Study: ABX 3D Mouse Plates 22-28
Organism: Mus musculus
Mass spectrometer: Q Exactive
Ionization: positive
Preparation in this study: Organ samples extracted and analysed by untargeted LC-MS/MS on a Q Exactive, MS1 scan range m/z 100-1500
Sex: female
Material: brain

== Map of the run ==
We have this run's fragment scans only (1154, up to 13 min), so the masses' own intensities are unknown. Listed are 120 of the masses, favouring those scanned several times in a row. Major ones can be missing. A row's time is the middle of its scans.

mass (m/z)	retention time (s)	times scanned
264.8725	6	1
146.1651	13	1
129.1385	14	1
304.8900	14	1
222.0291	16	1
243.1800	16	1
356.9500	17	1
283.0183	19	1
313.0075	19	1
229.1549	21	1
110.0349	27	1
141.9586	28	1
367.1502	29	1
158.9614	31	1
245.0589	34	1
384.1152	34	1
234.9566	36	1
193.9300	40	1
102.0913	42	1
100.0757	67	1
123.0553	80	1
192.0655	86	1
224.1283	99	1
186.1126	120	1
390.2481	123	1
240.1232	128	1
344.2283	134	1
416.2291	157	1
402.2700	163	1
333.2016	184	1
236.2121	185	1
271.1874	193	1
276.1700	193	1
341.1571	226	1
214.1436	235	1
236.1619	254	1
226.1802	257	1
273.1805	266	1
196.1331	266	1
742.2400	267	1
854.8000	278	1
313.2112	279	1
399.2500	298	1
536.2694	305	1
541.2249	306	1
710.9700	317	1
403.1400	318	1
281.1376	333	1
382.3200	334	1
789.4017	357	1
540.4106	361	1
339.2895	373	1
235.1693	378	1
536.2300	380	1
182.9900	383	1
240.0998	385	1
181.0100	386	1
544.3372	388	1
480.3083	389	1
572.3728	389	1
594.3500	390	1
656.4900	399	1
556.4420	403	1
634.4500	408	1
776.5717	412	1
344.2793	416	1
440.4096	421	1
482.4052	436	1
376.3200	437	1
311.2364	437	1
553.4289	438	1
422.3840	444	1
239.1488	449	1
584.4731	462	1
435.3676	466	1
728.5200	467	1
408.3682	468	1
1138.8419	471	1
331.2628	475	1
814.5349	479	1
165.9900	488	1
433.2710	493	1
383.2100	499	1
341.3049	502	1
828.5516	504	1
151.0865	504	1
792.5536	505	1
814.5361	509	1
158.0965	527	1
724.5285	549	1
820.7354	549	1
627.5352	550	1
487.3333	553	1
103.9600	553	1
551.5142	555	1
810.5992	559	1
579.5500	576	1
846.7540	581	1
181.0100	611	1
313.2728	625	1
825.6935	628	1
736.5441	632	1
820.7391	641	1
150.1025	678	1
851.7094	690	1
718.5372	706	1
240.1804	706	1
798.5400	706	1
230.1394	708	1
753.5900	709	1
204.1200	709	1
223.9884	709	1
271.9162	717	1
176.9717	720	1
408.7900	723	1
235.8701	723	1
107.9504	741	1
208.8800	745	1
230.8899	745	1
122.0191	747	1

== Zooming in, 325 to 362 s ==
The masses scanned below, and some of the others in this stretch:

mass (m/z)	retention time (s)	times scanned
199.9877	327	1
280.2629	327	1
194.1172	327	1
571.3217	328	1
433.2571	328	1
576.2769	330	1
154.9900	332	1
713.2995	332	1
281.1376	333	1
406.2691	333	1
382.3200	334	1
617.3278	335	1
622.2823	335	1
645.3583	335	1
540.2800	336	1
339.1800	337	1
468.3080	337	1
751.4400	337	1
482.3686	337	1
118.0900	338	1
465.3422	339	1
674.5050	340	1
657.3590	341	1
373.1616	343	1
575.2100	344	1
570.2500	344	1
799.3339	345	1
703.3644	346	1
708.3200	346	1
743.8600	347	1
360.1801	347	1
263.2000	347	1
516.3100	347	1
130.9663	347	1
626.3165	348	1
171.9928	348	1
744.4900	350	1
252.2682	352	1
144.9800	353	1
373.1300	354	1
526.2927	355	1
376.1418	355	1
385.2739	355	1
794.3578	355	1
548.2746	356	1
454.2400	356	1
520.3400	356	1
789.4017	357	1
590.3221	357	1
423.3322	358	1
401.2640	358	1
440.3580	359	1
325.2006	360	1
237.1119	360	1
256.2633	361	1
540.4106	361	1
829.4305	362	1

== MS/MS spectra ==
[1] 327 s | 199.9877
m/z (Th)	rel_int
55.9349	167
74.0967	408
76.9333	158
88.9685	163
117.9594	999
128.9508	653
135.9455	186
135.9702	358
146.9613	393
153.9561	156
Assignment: Reads as inorganic or metal-containing ion.

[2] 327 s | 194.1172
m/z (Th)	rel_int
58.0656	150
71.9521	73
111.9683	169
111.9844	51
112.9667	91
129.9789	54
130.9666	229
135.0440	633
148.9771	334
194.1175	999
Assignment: [M]+ of C11H16NO2; best candidate, uncertain: (4-carboxyphenyl)methyl-trimethylazanium, C[N+](C)(C)Cc1ccc(C(=O)O)cc1.

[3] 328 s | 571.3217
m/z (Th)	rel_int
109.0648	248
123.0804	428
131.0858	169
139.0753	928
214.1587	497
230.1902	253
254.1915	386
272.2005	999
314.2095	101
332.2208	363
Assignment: Tentative composition C28H47N2O10+.
Peak assignments: 272.2005 C18H26NO+; 230.1902 C16H24N+; 214.1587 C15H20N+; 139.0753 C8H11O2+; 131.0858 C10H11+; 123.0804 C8H11O+; 109.0648 C7H9O+

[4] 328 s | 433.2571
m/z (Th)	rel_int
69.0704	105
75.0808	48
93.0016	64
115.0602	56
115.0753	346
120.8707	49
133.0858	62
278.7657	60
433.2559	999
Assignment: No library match. Formula candidates: C25H37O6+ 0.09. Fragments with one fitting formula: 133.0858 C6H13O3+, 115.0753 C6H11O2+, 75.0808 C4H11O+, 69.0704 C5H9+. Often a marker: 133.0858 (polyethylene glycol unit); isomers are possible.

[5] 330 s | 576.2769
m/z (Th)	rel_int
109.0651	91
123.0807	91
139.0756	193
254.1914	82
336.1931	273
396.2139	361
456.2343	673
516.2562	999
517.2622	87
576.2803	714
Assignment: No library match. No formula scored well. Precursor loses C2H4O2 to 516.2562, C6H12O6 to 396.2139. Fragments with one fitting formula: 139.0756 C8H11O2+, 123.0807 C8H11O+, 109.0651 C7H9O+.

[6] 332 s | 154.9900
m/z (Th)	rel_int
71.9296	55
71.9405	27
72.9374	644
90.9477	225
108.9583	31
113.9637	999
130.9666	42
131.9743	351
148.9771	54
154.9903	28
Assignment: Reads as inorganic or metal-containing ion.

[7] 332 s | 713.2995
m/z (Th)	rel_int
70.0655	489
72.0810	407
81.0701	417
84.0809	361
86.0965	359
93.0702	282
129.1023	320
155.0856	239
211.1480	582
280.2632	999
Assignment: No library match. No formula scored well. Fragments with one fitting formula: 155.0856 C12H11+, 129.1023 C6H13N2O+, 93.0702 C7H9+, 86.0965 C5H12N+, 84.0809 C5H10N+, 81.0701 C6H9+, 72.0810 C4H10N+, 70.0655 C4H8N+. Often a marker: 86.0965 (leucine or isoleucine immonium), 84.0809 (lysine or pipecolate immonium), 70.0655 (proline immonium); isomers are possible.

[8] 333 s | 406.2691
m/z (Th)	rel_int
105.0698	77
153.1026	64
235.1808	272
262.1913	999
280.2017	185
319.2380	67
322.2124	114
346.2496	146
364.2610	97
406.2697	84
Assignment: The ion is C22H36N3O4+.
Peak assignments: 406.2697 precursor; 346.2496 C20H32N3O2+ (loss of C2H4O2); 322.2124 C17H28N3O3+ (loss of C5H8O); 319.2380 C19H31N2O2+ (loss of C3H5NO2); 280.2017 C15H26N3O2+ (loss of C7H10O2); 262.1913 C15H24N3O+ (loss of C7H12O3); 235.1808 C14H23N2O+ (loss of C8H13NO3); 153.1026 C8H13N2O+; 105.0698 C8H9+

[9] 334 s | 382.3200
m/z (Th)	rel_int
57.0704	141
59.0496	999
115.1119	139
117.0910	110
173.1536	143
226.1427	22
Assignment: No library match. No formula scored well. Fragments with one fitting formula: 173.1536 C10H21O2+, 117.0910 C6H13O2+, 115.1119 C7H15O+, 59.0496 C3H7O+, 57.0704 C4H9+.

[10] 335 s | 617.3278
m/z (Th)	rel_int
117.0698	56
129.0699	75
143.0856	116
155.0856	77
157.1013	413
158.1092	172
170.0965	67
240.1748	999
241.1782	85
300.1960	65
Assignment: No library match. Formula candidates: C29H49N2O12+ 0.27. Fragments with one fitting formula: 170.0965 C12H12N+, 157.1013 C12H13+, 155.0856 C12H11+, 143.0856 C11H11+, 129.0699 C10H9+, 117.0698 C9H9+.

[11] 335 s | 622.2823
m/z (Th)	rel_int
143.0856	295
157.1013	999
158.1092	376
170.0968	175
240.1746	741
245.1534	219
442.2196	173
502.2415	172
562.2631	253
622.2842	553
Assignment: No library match. No formula scored well. Precursor loses C2H4O2 to 562.2631, C6H12O6 to 442.2196. Fragments with one fitting formula: 170.0968 C12H12N+, 157.1013 C12H13+, 143.0856 C11H11+.

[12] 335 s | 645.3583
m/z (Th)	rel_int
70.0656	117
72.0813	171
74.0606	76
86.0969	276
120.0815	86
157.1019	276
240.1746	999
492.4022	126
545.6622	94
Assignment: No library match. No formula scored well. Fragments with one fitting formula: 86.0969 C5H12N+, 74.0606 C3H8NO+, 72.0813 C4H10N+, 70.0656 C4H8N+. Often a marker: 86.0969 (leucine or isoleucine immonium); isomers are possible.

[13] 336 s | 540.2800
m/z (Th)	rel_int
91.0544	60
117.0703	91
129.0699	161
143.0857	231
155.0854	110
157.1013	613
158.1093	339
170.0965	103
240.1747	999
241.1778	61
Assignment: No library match. Formula candidates: C27H42NO10+ 0.82. Under C27H42NO10+: assigned product ions: 240.1747 C17H22N+, 170.0965 C12H12N+, 157.1013 C12H13+, 155.0854 C12H11+, 143.0857 C11H11+, 129.0699 C10H9+, 117.0703 C9H9+, 91.0544 C7H7+.

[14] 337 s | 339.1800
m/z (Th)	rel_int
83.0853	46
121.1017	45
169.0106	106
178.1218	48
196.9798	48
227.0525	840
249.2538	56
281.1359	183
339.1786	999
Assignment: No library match. No formula scored well. Fragments with one fitting formula: 121.1017 C9H13+, 83.0853 C6H11+.

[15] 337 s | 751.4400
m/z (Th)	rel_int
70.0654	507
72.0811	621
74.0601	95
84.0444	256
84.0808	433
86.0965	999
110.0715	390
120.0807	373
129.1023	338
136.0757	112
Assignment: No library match. No formula scored well. Fragments with one fitting formula: 136.0757 C8H10NO+, 129.1023 C6H13N2O+, 120.0807 C8H10N+, 110.0715 C5H8N3+, 86.0965 C5H12N+, 84.0808 C5H10N+, 84.0444 C4H6NO+, 74.0601 C3H8NO+, 72.0811 C4H10N+, 70.0654 C4H8N+. Often a marker: 120.0807 (phenylalanine immonium), 110.0715 (histidine immonium), 86.0965 (leucine or isoleucine immonium); isomers are possible.

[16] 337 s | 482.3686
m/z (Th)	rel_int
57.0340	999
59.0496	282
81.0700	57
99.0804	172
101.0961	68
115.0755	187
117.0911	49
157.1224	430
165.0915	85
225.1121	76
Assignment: C24H52NO8+; most likely C24H48O8 as [M+NH4]+. No structure assigned. Likely class: Organooxygen compounds.
Structure candidates for C24H48O8 [M+NH4]+, most likely first: 0.22 C=CCOCC(C)OCC(C)OCC(C)OCC(C)OCC(C)OCC(C)OCC(C)O (in silico); 0.78 none of these
Peak assignments: 225.1121 C12H17O4+; 165.0915 C10H13O2+; 157.1224 C9H17O2+; 117.0911 C6H13O2+; 115.0755 C6H11O2+; 101.0961 C6H13O+; 99.0804 C6H11O+; 81.0700 C6H9+; 59.0496 C3H7O+; 57.0340 C3H5O+

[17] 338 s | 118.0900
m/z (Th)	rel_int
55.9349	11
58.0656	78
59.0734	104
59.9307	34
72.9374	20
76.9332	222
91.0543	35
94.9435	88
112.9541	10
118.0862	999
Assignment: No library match. No formula scored well.

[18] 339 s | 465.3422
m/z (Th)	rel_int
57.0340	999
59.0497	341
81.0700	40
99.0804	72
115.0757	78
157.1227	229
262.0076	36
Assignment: Appears at about the same time as scan 16, and the two masses fit one molecule, C24H48O8, as [M+NH4]+ there and [M+H]+ here. The ion is then C24H49O8+.
Structure candidates, most likely first: 0.16 C=CCOCC(C)OCC(C)OCC(C)OCC(C)OCC(C)OCC(C)OCC(C)O as [M+H]+ (in silico); 0.10 PPG (8), CC(O)COC(C)COC(C)COC(C)COC(C)COC(C)COC(C)COC(C)CO as [M+H-H2O]+; 0.74 none of these
Peak assignments: 157.1227 C9H17O2+; 115.0757 C6H11O2+; 99.0804 C6H11O+; 81.0700 C6H9+; 59.0497 C3H7O+; 57.0340 C3H5O+

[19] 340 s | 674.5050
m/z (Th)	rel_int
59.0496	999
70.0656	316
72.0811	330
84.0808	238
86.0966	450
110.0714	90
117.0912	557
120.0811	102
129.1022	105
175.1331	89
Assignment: The ion is C33H72NO12+. A better scan would help confirm this.
Peak assignments: 175.1331 C9H19O3+; 117.0912 C6H13O2+; 59.0496 C3H7O+

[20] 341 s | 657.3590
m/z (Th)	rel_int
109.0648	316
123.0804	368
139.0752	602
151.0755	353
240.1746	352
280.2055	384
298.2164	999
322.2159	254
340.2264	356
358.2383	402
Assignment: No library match. Formula candidates: C32H53N2O12+ 0.29. Fragments with one fitting formula: 123.0804 C8H11O+, 109.0648 C7H9O+.

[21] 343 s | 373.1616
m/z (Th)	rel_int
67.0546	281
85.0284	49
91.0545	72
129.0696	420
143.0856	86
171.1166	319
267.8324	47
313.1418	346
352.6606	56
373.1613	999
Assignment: C19H26NaO6+; most likely C19H26O6 as [M+Na]+. No structure assigned.
Peak assignments: 373.1613 precursor; 313.1418 C17H22NaO4+ (loss of C2H4O2); 171.1166 C13H15+; 143.0856 C11H11+; 129.0696 C10H9+; 91.0545 C7H7+; 85.0284 C4H5O2+; 67.0546 C5H7+

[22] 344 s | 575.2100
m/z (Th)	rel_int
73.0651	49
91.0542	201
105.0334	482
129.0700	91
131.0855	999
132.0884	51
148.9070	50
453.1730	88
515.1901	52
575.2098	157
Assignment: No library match. No formula scored well. Fragments with one fitting formula: 131.0855 C10H11+, 129.0700 C10H9+, 91.0542 C7H7+. Often a marker: 91.0542 (benzyl or tropylium); isomers are possible.

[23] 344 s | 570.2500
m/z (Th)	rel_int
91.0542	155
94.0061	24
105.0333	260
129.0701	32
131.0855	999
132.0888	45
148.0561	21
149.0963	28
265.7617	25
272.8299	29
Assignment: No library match. No formula scored well. Fragments with one fitting formula: 131.0855 C10H11+, 91.0542 C7H7+. Often a marker: 91.0542 (benzyl or tropylium); isomers are possible.

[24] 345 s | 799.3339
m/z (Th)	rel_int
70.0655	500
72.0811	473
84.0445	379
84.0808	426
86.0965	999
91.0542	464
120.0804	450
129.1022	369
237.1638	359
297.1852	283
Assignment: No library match. No formula scored well. Fragments with one fitting formula: 129.1022 C6H13N2O+, 120.0804 C8H10N+, 91.0542 C7H7+, 86.0965 C5H12N+, 84.0808 C5H10N+, 84.0445 C4H6NO+, 72.0811 C4H10N+, 70.0655 C4H8N+. Often a marker: 120.0804 (phenylalanine immonium), 91.0542 (benzyl or tropylium), 86.0965 (leucine or isoleucine immonium); isomers are possible.

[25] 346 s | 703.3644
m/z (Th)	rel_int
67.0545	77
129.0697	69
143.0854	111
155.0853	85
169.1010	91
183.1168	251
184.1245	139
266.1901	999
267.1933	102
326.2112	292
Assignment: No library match. Formula candidates: C33H55N2O14+ 0.23. Fragments with one fitting formula: 169.1010 C13H13+, 155.0853 C12H11+, 143.0854 C11H11+, 129.0697 C10H9+, 67.0545 C5H7+.

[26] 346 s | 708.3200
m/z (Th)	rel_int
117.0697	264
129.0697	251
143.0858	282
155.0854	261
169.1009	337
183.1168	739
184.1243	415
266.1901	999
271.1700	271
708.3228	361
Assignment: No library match. No formula scored well. Fragments with one fitting formula: 169.1009 C13H13+, 155.0854 C12H11+, 143.0858 C11H11+, 129.0697 C10H9+, 117.0697 C9H9+.

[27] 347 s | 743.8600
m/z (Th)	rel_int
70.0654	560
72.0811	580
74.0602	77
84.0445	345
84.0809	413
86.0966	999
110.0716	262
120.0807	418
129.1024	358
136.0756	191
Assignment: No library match. Formula candidates: C17H13BrCl2N3O21+ 0.10. Fragments with one fitting formula: 136.0756 C8H10NO+, 129.1024 C6H13N2O+, 120.0807 C8H10N+, 110.0716 C5H8N3+, 86.0966 C5H12N+, 84.0809 C5H10N+, 84.0445 C4H6NO+, 74.0602 C3H8NO+, 72.0811 C4H10N+, 70.0654 C4H8N+. Often a marker: 136.0756 (tyrosine immonium), 120.0807 (phenylalanine immonium), 110.0716 (histidine immonium); isomers are possible.

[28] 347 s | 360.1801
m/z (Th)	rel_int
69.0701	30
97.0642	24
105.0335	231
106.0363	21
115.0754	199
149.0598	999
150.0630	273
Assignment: Tentative composition C20H26NO5+.
Peak assignments: 149.0598 C9H9O2+; 115.0754 C6H11O2+; 105.0335 C7H5O+

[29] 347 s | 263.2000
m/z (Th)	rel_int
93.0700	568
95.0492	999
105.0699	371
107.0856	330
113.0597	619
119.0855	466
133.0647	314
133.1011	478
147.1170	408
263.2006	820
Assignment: Tentatively the lipid FA 17:3;O (C17H28O3, [M+H-H2O]+).
Peak assignments: 263.2006 precursor; 147.1170 C11H15+ (loss of C6H12O2); 133.1011 C10H13+ (loss of C7H14O2); 133.0647 C9H9O+ (loss of C8H18O); 119.0855 C9H11+ (loss of C8H16O2); 113.0597 C6H9O2+ (loss of C11H18); 107.0856 C8H11+ (loss of C9H16O2); 105.0699 C8H9+ (loss of C9H18O2); 95.0492 C6H7O+ (loss of C11H20O); 93.0700 C7H9+ (loss of C10H18O2)

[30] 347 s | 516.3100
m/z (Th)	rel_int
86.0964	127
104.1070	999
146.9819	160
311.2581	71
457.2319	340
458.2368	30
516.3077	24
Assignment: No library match. No formula scored well. Fragments with one fitting formula: 104.1070 C5H14NO+, 86.0964 C5H12N+. Often a marker: 104.1070 (choline); isomers are possible.

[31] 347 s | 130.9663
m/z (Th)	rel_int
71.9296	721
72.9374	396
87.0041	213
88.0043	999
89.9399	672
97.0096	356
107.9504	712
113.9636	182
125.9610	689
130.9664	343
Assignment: Reads as inorganic or metal-containing ion.

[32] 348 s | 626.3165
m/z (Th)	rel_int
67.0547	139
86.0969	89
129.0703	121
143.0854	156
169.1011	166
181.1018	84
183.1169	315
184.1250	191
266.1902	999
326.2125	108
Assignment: Tentative composition C27H44N7O10+. This spectrum alone may not be enough to confirm it.
Peak assignments: 326.2125 C21H28NO2+; 266.1902 C19H24N+; 184.1250 C14H16+•; 183.1169 C14H15+; 181.1018 C14H13+; 169.1011 C13H13+; 143.0854 C11H11+; 129.0703 C10H9+; 86.0969 C5H12N+; 67.0547 C5H7+

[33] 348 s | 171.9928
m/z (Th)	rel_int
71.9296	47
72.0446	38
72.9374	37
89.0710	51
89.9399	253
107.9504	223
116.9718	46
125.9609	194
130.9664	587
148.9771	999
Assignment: Reads as inorganic or metal-containing ion.

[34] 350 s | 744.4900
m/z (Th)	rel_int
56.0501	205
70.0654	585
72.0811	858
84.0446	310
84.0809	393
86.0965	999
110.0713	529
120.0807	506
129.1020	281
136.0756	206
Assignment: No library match. No formula scored well. Fragments with one fitting formula: 136.0756 C8H10NO+, 129.1020 C6H13N2O+, 120.0807 C8H10N+, 110.0713 C5H8N3+, 86.0965 C5H12N+, 84.0809 C5H10N+, 84.0446 C4H6NO+, 72.0811 C4H10N+, 70.0654 C4H8N+, 56.0501 C3H6N+. Often a marker: 136.0756 (tyrosine immonium), 120.0807 (phenylalanine immonium), 110.0713 (histidine immonium); isomers are possible.

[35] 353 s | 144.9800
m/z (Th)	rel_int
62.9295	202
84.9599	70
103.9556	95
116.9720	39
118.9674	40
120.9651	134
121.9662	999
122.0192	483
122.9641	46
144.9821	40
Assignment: Reads as inorganic or metal-containing ion.

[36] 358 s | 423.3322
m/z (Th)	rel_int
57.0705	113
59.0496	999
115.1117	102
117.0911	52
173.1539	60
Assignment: The ion is C22H47O7+. Likely class: Organooxygen compounds.
Structure candidates for C22H46O7 [M+H]+, most likely first: 0.23 CCCCOCC(C)OCC(C)OCC(C)OCC(C)OCC(C)OCC(C)O; 0.06 CCCCOC(C)COC(C)COC(C)COC(C)COC(C)COC(C)CO; 0.05 CC(C)COC(C)COC(C)COC(C)COC(C)COC(C)COC(C)CO; 0.66 none of these
Peak assignments: 173.1539 C10H21O2+; 117.0911 C6H13O2+; 115.1117 C7H15O+; 59.0496 C3H7O+; 57.0705 C4H9+

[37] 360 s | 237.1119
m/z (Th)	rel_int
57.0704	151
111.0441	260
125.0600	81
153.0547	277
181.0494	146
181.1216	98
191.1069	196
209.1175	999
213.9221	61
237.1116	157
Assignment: The ion is C13H17O4+.
Peak assignments: 237.1116 precursor; 209.1175 C12H17O3+ (loss of CO); 191.1069 C12H15O2+ (loss of CH2O2); 181.1216 C11H17O2+ (loss of C2O2); 181.0494 C9H9O4+ (loss of C4H8); 153.0547 C8H9O3+ (loss of C5H8O); 125.0600 C7H9O2+ (loss of C6H8O2); 111.0441 C6H7O2+ (loss of C7H10O2); 57.0704 C4H9+ (loss of C9H8O4)

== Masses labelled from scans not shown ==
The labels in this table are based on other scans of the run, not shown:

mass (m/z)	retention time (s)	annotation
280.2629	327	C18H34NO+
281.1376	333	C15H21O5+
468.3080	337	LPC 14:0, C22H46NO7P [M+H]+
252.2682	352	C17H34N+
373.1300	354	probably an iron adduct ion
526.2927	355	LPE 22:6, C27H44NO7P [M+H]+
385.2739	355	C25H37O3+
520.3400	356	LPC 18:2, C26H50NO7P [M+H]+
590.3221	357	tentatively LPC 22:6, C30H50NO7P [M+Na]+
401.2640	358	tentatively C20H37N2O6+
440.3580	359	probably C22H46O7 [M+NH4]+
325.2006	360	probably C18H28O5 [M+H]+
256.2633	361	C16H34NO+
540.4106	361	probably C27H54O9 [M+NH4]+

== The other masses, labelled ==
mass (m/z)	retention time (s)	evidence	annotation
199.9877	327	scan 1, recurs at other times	probably an inorganic or metal-containing ion (perhaps background, or a peak's tail)
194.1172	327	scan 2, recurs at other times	tentatively (4-carboxyphenyl)methyl-trimethylazanium, C11H16NO2 [M]+, usually a lab contaminant (perhaps background, or a peak's tail)
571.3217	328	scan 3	tentatively C28H47N2O10+
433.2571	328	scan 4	unassigned
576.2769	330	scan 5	unassigned
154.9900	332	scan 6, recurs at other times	probably an inorganic or metal-containing ion (perhaps background, or a peak's tail)
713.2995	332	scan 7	unassigned
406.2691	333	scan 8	C22H36N3O4+
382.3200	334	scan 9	unassigned
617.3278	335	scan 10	unassigned
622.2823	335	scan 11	unassigned
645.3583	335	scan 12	unassigned
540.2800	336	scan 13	unassigned
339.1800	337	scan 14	unassigned
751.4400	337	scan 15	unassigned
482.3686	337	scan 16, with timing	probably [M+NH4]+ of the molecule that gives 465.3422 (C24H48O8)
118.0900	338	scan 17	unassigned
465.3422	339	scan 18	probably C24H48O8 [M+H]+
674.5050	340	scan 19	probably C33H72NO12+
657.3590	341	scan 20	unassigned
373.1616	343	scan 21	probably C19H26O6 [M+Na]+
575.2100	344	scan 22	unassigned
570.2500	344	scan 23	unassigned
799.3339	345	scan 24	unassigned
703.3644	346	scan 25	unassigned
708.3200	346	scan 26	unassigned
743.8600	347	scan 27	unassigned
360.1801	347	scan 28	tentatively C20H26NO5+
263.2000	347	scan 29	tentatively FA 17:3;O, C17H28O3 [M+H-H2O]+
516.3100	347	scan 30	unassigned
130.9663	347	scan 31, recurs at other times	probably an inorganic or metal-containing ion (perhaps background, or a peak's tail)
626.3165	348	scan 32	tentatively C27H44N7O10+
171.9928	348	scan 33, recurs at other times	probably an inorganic or metal-containing ion (perhaps background, or a peak's tail)
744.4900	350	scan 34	unassigned
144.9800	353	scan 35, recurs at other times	probably an inorganic or metal-containing ion (perhaps background, or a peak's tail)
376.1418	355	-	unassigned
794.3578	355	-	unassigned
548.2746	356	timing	probably [M+Na]+ of the molecule that gives 526.2927 (LPE 22:6)
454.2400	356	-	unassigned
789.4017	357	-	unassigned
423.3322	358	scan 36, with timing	probably [M+H]+ of the molecule that gives 440.3580 (C22H46O7)
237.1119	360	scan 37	C13H17O4+
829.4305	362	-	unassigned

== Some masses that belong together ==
- At 339 s, 2 masses probably come from one molecule, C24H48O8: 465.3422 [M+H]+ and 482.3686 [M+NH4]+.
- At 355 s, 2 masses probably come from one molecule, LPE 22:6 (C27H44NO7P): 526.2927 [M+H]+ and 548.2746 [M+Na]+.
- At 359 s, 2 masses probably come from one molecule, C22H46O7: 440.3580 [M+NH4]+ and 423.3322 [M+H]+.